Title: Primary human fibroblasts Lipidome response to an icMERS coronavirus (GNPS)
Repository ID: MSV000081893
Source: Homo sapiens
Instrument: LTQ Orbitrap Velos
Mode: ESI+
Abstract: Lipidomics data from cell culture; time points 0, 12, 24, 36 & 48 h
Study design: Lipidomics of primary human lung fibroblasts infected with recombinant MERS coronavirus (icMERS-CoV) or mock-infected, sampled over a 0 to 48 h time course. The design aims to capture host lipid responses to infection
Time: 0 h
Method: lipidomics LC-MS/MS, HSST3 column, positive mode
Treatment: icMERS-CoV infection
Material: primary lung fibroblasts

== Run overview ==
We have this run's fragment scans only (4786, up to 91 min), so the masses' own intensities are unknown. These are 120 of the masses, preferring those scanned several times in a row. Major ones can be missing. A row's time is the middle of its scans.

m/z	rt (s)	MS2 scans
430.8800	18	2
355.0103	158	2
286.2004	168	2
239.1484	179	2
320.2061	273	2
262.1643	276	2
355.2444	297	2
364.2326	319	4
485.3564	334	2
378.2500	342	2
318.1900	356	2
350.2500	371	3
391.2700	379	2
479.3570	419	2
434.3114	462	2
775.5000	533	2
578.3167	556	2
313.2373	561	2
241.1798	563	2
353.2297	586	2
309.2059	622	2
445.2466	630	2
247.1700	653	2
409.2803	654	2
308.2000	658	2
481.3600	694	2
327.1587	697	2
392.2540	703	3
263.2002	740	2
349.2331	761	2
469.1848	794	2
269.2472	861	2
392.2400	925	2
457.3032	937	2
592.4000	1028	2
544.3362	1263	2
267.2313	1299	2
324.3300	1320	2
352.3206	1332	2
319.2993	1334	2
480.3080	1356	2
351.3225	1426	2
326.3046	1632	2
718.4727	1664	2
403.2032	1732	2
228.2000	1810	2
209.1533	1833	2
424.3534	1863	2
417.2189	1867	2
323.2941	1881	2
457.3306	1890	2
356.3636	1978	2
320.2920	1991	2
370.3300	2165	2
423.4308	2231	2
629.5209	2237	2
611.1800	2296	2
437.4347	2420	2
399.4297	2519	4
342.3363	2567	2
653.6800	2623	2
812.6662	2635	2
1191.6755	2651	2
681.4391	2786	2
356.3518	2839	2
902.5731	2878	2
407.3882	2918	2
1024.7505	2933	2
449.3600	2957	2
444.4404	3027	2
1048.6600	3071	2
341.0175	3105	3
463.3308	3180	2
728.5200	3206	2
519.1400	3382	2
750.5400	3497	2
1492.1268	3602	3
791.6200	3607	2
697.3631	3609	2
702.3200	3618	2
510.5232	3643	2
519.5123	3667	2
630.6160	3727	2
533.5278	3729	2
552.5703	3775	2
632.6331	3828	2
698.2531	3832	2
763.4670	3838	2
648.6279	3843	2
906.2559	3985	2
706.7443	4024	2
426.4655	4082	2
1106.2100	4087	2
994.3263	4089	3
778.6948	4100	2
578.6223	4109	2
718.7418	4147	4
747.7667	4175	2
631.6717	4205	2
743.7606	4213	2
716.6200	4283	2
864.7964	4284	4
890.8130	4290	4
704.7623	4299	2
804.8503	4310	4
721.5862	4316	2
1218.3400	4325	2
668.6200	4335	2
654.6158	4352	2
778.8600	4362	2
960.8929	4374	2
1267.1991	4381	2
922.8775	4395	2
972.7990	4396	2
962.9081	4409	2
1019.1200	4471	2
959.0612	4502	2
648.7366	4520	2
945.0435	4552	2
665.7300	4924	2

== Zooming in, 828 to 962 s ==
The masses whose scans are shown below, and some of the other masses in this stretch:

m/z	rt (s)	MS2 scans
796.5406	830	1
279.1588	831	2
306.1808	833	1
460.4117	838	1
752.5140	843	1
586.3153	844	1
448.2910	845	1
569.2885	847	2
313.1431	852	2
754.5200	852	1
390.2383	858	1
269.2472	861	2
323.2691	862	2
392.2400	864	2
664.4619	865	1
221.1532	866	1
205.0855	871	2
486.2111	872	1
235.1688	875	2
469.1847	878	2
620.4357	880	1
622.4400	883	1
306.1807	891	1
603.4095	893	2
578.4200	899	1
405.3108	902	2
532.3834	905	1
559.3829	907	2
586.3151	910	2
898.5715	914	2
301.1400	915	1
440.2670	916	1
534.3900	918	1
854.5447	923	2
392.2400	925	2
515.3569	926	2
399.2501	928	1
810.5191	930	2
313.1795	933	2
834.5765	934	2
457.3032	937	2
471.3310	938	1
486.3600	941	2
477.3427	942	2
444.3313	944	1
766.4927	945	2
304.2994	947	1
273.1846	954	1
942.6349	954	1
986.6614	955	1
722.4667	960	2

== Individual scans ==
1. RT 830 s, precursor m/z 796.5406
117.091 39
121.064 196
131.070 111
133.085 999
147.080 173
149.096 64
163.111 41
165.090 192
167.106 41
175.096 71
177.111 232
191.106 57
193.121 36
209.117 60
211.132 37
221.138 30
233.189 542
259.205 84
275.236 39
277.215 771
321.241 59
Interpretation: [M+NH4]+ of C40H74O14; a weak lead is Triton X-100.13, CC(C)(C)CC(C)(C)c1ccc(OCCOCCOCCOCCOCCOCCOCCOCCOCCOCCOCCOCCOCCO)cc1 or something close to it.
Peak formulas, by exact mass:
321.241 = C20H33O3+
277.215 = C18H29O2+
259.205 = C18H27O+
233.189 = C16H25O+
209.117 = C12H17O3+
191.106 = C12H15O2+
177.111 = C8H17O4+
175.096 = C8H15O4+
167.106 = C10H15O2+
165.090 = C10H13O2+
163.111 = C11H15O+
149.096 = C10H13O+
147.080 = C10H11O+
133.085 = C6H13O3+
131.070 = C6H11O3+
121.064 = C8H9O+
Candidates for C40H74O14 [M+NH4]+, with the chance of each:
Triton X-100.13, CC(C)(C)CC(C)(C)c1ccc(OCCOCCOCCOCCOCCOCCOCCOCCOCCOCCOCCOCCOCCO)cc1 0.28
CCCCCCCCc1ccc(OCCOCCOCCOCCOCCOCCOCCOCCOCCOCCOCCOCCOCCO)cc1 0.13
something else 0.59

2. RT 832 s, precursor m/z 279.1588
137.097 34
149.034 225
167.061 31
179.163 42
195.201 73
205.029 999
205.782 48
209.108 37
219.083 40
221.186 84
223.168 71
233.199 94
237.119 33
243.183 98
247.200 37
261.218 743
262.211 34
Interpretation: Ion formula C16H23O4+; adduct and structure open. This scan alone may not settle the call. Much of the strong signal is not assigned to this ion.

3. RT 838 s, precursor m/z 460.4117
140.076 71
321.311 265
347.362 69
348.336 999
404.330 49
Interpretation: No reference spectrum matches. Tentative formulas, best first: C30H54NO2+, score 0.19.

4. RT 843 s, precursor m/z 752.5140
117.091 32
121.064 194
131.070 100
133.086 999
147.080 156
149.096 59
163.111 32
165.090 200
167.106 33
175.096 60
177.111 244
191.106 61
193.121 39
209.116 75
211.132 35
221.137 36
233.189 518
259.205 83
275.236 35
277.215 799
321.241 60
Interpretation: [M+NH4]+ of C38H70O13; a weak lead is CC(C)(C)CC(C)(C)c1ccc(OCCOCCOCCOCCOCCOCCOCCOCCOCCOCCOCCOCCO)cc1 or something close to it.
Peak formulas, by exact mass:
321.241 = C20H33O3+
277.215 = C18H29O2+
259.205 = C18H27O+
233.189 = C16H25O+
209.116 = C12H17O3+
191.106 = C12H15O2+
177.111 = C8H17O4+
175.096 = C8H15O4+
165.090 = C10H13O2+
149.096 = C10H13O+
147.080 = C10H11O+
133.086 = C6H13O3+
131.070 = C6H11O3+
121.064 = C8H9O+
Candidates for C38H70O13 [M+NH4]+, with the chance of each:
CC(C)(C)CC(C)(C)c1ccc(OCCOCCOCCOCCOCCOCCOCCOCCOCCOCCOCCOCCO)cc1 0.25
CCCCCCCCc1ccc(OCCOCCOCCOCCOCCOCCOCCOCCOCCOCCOCCOCCO)cc1 0.17
something else 0.58

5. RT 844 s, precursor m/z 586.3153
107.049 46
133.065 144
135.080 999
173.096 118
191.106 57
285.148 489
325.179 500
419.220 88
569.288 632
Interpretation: [M+NH4]+ of C36H40O6; a weak lead is CC(C)(c1ccc(O)cc1)c1ccc(OCC(O)COc2ccc(C(C)(C)c3ccc(OCC4CO4)cc3)cc2)cc1 or something close to it. Class: Benzene and substituted derivatives.
Peak formulas, by exact mass:
569.288 = C36H41O6+ (loss of NH3)
419.220 = C27H31O4+
325.179 = C21H25O3+
285.148 = C18H21O3+
191.106 = C12H15O2+
173.096 = C12H13O+
135.080 = C9H11O+
133.065 = C9H9O+
107.049 = C7H7O+
Candidates for C36H40O6 [M+NH4]+, with the chance of each:
CC(C)(c1ccc(O)cc1)c1ccc(OCC(O)COc2ccc(C(C)(C)c3ccc(OCC4CO4)cc3)cc2)cc1 0.22
CC1(C)c2ccc(cc2)OCC(O)COc2ccc(cc2)C(C)(C)c2ccc(cc2)OCC(O)COc2ccc1cc2 0.22
something else 0.56

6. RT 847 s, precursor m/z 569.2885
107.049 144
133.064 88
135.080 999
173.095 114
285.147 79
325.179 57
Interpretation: Elutes with scan 5, and together they fit one molecule, C36H40O6, as [M+NH4]+ there and [M+H]+ here. [M+H]+ of C36H40O6; a weak lead is CC(C)(c1ccc(O)cc1)c1ccc(OCC(O)COc2ccc(C(C)(C)c3ccc(OCC4CO4)cc3)cc2)cc1 or something close to it. Class: Benzene and substituted derivatives.
Peak formulas, by exact mass:
325.179 = C21H25O3+
285.147 = C18H21O3+
173.095 = C12H13O+
135.080 = C9H11O+
133.064 = C9H9O+
107.049 = C7H7O+

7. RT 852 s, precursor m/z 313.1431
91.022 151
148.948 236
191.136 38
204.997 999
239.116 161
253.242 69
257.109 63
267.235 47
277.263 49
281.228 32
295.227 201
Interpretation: Ion formula C19H21O4+; adduct and structure open. This scan alone may not settle the call. Much of the strong signal is not assigned to this ion.

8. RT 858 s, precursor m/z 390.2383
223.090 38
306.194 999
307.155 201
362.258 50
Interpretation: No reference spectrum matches. Tentative formulas, best first: C21H32N3O4+, score 0.36.

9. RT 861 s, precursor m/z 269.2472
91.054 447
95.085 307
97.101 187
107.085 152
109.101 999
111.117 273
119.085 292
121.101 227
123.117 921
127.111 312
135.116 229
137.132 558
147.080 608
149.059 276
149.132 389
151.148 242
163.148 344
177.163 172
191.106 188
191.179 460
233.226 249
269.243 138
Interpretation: C17H33O2+; most likely C17H32O2 as [M+H]+. No structure assigned.
Peak formulas, by exact mass:
233.226 = C17H29+ (loss of 2 H2O)
191.179 = C14H23+
151.148 = C11H19+
137.132 = C10H17+
135.116 = C10H15+
127.111 = C8H15O+
123.117 = C9H15+
121.101 = C9H13+
119.085 = C9H11+
111.117 = C8H15+
109.101 = C8H13+
107.085 = C8H11+
97.101 = C7H13+
95.085 = C7H11+
91.054 = C7H7+

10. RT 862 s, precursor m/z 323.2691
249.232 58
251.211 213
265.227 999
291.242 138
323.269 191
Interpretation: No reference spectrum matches. Tentative formulas, best first: C19H35N2O2+, score 0.66. Top candidate: [M+H]+ of C19H34N2O2. Under C19H35N2O2+: assigned product ions: 291.242 C18H31N2O+, 265.227 C16H29N2O+, 251.211 C15H27N2O+, 249.232 C16H29N2+. Precursor loses CH4O to 291.242.

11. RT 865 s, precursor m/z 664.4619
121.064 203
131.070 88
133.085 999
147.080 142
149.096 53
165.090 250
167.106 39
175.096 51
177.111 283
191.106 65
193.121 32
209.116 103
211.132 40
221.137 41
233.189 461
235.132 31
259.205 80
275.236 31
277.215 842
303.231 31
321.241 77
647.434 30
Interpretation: [M+NH4]+ of C34H62O11; a weak lead is Oxtoxynol-10, CC(C)(C)CC(C)(C)c1ccc(OCCOCCOCCOCCOCCOCCOCCOCCOCCOCCO)cc1 or something close to it. Class: Benzene and substituted derivatives.
Peak formulas, by exact mass:
321.241 = C20H33O3+
277.215 = C18H29O2+
259.205 = C18H27O+
233.189 = C16H25O+
221.137 = C10H21O5+
211.132 = C12H19O3+
209.116 = C12H17O3+
191.106 = C12H15O2+
177.111 = C8H17O4+
175.096 = C8H15O4+
165.090 = C10H13O2+
149.096 = C10H13O+
147.080 = C10H11O+
133.085 = C6H13O3+
131.070 = C6H11O3+
121.064 = C8H9O+
Candidates for C34H62O11 [M+NH4]+, with the chance of each:
Oxtoxynol-10, CC(C)(C)CC(C)(C)c1ccc(OCCOCCOCCOCCOCCOCCOCCOCCOCCOCCO)cc1 0.29
CCCCCCCCc1ccc(OCCOCCOCCOCCOCCOCCOCCOCCOCCOCCO)cc1 0.09
CCCCCC(C)(C)c1ccc(OCCOCCOCCOCCOCCOCCOCCOCCOCCOCCO)cc1 0.03
something else 0.59

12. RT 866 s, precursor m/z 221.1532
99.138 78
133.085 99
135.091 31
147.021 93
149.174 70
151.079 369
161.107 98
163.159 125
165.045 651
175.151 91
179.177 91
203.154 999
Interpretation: Ion formula C14H21O2+; adduct and structure open. This scan alone may not settle the call. Much of the strong signal is not assigned to this ion.

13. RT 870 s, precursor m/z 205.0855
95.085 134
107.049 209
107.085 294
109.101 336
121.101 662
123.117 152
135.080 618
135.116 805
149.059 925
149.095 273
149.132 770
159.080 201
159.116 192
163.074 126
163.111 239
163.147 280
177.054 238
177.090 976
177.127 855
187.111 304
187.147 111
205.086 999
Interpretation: Best ion formula, uncertain: C12H13O3+.
Peak formulas, by exact mass:
205.086 = precursor
177.090 = C11H13O2+ (loss of CO)
177.054 = C10H9O3+ (loss of C2H4)
163.074 = C10H11O2+ (loss of C2H2O)
159.080 = C11H11O+ (loss of CH2O2)
149.095 = C10H13O+ (loss of C2O2)
149.059 = C9H9O2+ (loss of C3H4O)
135.080 = C9H11O+ (loss of C3H2O2)
121.101 = C9H13+ (loss of C3O3)
107.085 = C8H11+ (loss of C4H2O3)
107.049 = C7H7O+ (loss of C5H6O2)
Candidates for C12H14O4 [M+H-H2O]+, with the chance of each:
4-(4-ethoxyphenyl)-4-oxobutanoic acid, CCOc1ccc(C(=O)CCC(=O)O)cc1 0.17
something else 0.83

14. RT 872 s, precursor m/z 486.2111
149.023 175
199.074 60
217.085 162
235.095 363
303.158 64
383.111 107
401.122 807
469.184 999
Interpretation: C26H32NO8+; most likely C26H28O8 as [M+NH4]+. No structure assigned.
Peak formulas, by exact mass:
469.184 = C26H29O8+ (loss of NH3)
401.122 = C21H21O8+ (loss of C5H11N)
383.111 = C21H19O7+
303.158 = C18H23O4+
235.095 = C13H15O4+
217.085 = C13H13O3+
199.074 = C13H11O2+
149.023 = C8H5O3+
Candidates for C26H28O8 [M+NH4]+, with the chance of each:
CC1(C)COC(=O)c2cccc(c2)C(=O)OCC(C)(C)COC(=O)c2cccc(c2)C(=O)OC1 0.17
CC1(C)COC(=O)c2ccc(cc2)C(=O)OCC(C)(C)COC(=O)c2ccc(cc2)C(=O)OC1 0.16
O=C1OCCCCCOC(=O)c2ccc(cc2)C(=O)OCCCCCOC(=O)c2ccc1cc2 0.15
CC1(C)COC(=O)c2ccccc2C(=O)OCC(C)(C)COC(=O)c2ccccc2C(=O)OC1 0.04
something else 0.48

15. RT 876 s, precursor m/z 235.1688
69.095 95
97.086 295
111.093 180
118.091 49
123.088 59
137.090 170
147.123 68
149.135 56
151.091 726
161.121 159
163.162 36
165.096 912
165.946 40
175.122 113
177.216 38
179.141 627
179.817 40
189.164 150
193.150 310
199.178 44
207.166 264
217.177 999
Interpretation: Best ion formula, uncertain: C15H23O2+. Much of the strong signal is not assigned to this ion.

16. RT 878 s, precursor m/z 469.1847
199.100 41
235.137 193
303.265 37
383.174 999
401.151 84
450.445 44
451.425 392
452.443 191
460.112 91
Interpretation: Best ion formula, uncertain: C26H29O8+. This scan alone may not settle the call. Much of the strong signal is not assigned to this ion.

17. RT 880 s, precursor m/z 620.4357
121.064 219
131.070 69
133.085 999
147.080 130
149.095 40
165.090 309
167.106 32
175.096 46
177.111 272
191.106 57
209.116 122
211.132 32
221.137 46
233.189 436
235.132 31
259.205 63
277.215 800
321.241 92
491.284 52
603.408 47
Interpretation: [M+NH4]+ of C32H58O10; a weak lead is CCCCCCCCc1ccc(OCCOCCOCCOCCOCCOCCOCCOCCOCCO)cc1 or something close to it. Class: Benzene and substituted derivatives.
Peak formulas, by exact mass:
603.408 = C32H59O10+ (loss of NH3)
491.284 = C24H43O10+
321.241 = C20H33O3+
277.215 = C18H29O2+
259.205 = C18H27O+
233.189 = C16H25O+
221.137 = C10H21O5+
209.116 = C12H17O3+
191.106 = C12H15O2+
177.111 = C8H17O4+
175.096 = C8H15O4+
165.090 = C10H13O2+
149.095 = C10H13O+
147.080 = C10H11O+
133.085 = C6H13O3+
131.070 = C6H11O3+
121.064 = C8H9O+

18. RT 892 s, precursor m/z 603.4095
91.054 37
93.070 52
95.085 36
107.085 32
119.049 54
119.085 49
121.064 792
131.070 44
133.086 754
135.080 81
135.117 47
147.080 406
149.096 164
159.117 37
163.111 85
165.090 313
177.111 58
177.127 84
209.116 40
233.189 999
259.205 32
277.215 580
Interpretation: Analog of Nonoxynol-9 (CCCCCCCCCc1ccc(OCCOCCOCCOCCOCCOCCOCCOCCOCCO)cc1); mass difference -14.0157, -CH2. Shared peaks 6, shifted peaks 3. Formula C32H58O10, [M+H]+. The link is tentative.
Peak formulas, by exact mass:
277.215 = C18H29O2+
233.189 = C16H25O+
209.116 = C12H17O3+
177.111 = C8H17O4+
165.090 = C10H13O2+
147.080 = C10H11O+
133.086 = C6H13O3+
121.064 = C8H9O+
91.054 = C7H7+

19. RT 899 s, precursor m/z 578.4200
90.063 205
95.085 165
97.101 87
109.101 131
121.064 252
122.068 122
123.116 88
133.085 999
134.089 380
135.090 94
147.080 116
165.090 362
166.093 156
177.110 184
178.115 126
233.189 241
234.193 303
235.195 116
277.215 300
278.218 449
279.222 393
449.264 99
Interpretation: Ion formula C28H61NNaO9+; adduct and structure open. Another ion of the same compound would help confirm this.
Peak formulas, by exact mass:
165.090 = C10H13O2+
147.080 = C10H11O+
133.085 = C6H13O3+
123.116 = C9H15+
121.064 = C8H9O+
109.101 = C8H13+
97.101 = C7H13+
95.085 = C7H11+

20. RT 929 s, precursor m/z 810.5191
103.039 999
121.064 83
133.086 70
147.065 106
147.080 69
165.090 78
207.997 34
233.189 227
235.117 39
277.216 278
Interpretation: C40H76NO15+; most likely C40H72O15 as [M+NH4]+. No structure assigned. Class: Benzene and substituted derivatives.
Peak formulas, by exact mass:
277.216 = C18H29O2+
233.189 = C16H25O+
165.090 = C10H13O2+
147.080 = C10H11O+
147.065 = C6H11O4+
133.086 = C6H13O3+
121.064 = C8H9O+
103.039 = C4H7O3+
Candidates for C40H72O15 [M+NH4]+, with the chance of each:
CCCCCCCCc1ccc(OCCOCCOCCOCCOCCOCCOCCOCCOCCOCCOCCOCCOCC(=O)O)cc1 0.25
CC(C)(C)CC(C)(C)c1ccc(OCCOCCOCCOCCOCCOCCOCCOCCOCCOCCOCCOCCOCC(=O)O)cc1 (in silico) 0.13
something else 0.62

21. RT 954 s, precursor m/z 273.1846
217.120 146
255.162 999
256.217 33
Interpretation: Best ion formula, uncertain: C18H25O2+. This scan alone may not settle the call. Much of the strong signal is not assigned to this ion.

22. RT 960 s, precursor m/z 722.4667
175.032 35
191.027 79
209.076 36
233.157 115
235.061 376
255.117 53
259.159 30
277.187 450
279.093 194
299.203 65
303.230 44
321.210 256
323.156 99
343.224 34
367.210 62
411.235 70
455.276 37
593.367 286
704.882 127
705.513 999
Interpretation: Ion formula C36H68NO13+; adduct and structure open. This scan alone may not settle the call.
Peak formulas, by exact mass:
593.367 = C33H53O9+
367.210 = C20H31O6+
303.230 = C20H31O2+
255.117 = C20H15+

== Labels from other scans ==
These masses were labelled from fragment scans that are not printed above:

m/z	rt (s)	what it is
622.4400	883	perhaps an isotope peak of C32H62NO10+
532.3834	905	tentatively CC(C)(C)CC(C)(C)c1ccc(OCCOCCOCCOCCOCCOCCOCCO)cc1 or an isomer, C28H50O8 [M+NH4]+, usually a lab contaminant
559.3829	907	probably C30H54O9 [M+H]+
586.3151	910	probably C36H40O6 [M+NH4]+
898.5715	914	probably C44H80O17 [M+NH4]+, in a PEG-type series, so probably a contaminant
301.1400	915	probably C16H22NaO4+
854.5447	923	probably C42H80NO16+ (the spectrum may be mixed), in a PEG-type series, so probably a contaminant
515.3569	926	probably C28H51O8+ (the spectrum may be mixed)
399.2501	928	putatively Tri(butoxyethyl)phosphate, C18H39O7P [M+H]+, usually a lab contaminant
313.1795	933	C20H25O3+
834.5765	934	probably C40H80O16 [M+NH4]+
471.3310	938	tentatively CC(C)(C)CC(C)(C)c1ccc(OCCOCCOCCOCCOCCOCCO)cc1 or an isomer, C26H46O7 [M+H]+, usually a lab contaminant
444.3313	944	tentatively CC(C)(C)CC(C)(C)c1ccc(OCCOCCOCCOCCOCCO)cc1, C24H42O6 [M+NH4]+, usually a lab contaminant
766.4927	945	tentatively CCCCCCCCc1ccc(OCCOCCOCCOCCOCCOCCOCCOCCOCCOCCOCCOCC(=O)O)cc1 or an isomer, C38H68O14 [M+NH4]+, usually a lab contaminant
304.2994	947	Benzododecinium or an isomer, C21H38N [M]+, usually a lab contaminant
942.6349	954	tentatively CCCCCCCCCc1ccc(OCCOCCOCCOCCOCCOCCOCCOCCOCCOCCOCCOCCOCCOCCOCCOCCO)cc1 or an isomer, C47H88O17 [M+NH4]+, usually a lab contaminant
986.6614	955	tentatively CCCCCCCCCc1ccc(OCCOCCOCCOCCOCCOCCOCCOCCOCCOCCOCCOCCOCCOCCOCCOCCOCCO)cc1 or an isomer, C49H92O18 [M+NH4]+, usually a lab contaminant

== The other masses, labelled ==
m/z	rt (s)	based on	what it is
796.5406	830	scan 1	tentatively Triton X-100.13 or an isomer, C40H74O14 [M+NH4]+, usually a lab contaminant
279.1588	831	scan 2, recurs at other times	probably C16H23O4+ (the spectrum may be mixed) (perhaps background, or a peak's tail)
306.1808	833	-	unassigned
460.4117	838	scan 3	unassigned
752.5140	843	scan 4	tentatively CC(C)(C)CC(C)(C)c1ccc(OCCOCCOCCOCCOCCOCCOCCOCCOCCOCCOCCOCCO)cc1 or an isomer, C38H70O13 [M+NH4]+, usually a lab contaminant
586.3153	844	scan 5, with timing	probably [M+NH4]+ of the molecule that gives 569.2885 (C36H40O6), usually a lab contaminant
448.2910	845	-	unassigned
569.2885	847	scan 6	tentatively CC(C)(c1ccc(O)cc1)c1ccc(OCC(O)COc2ccc(C(C)(C)c3ccc(OCC4CO4)cc3)cc2)cc1 or an isomer, C36H40O6 [M+H]+, usually a lab contaminant
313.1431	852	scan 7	probably C19H21O4+ (the spectrum may be mixed)
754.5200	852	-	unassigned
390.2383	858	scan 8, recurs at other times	unassigned (perhaps background, or a peak's tail)
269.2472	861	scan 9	probably C17H32O2 [M+H]+
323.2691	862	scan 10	unassigned
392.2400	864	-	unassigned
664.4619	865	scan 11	tentatively Oxtoxynol-10 or an isomer, C34H62O11 [M+NH4]+, usually a lab contaminant
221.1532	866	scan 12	probably C14H21O2+ (the spectrum may be mixed)
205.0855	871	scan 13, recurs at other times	tentatively C12H13O3+ (perhaps background, or a peak's tail)
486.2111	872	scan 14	probably C26H28O8 [M+NH4]+
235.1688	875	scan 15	tentatively C15H23O2+ (the spectrum may be mixed)
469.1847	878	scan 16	tentatively C26H29O8+ (the spectrum may be mixed)
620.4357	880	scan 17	tentatively CCCCCCCCc1ccc(OCCOCCOCCOCCOCCOCCOCCOCCOCCO)cc1 or an isomer, C32H58O10 [M+NH4]+, usually a lab contaminant
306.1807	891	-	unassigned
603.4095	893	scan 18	probably C32H58O10 [M+H]+
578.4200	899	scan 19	probably C28H61NNaO9+
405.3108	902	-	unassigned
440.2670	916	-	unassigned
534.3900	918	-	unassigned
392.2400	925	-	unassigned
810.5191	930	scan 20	probably C40H72O15 [M+NH4]+, in a PEG-type series, so probably a contaminant
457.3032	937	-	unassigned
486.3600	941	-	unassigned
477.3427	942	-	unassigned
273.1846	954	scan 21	tentatively C18H25O2+ (the spectrum may be mixed)
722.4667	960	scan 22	probably C36H68NO13+, in a PEG-type series, so probably a contaminant

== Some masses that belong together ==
- At 847 s, 2 masses probably come from one molecule, tentatively CC(C)(c1ccc(O)cc1)c1ccc(OCC(O)COc2ccc(C(C)(C)c3ccc(OCC4CO4)cc3)cc2)cc1 or an isomer (C36H40O6), usually a lab contaminant: 569.2885 [M+H]+ and 586.3153 [M+NH4]+.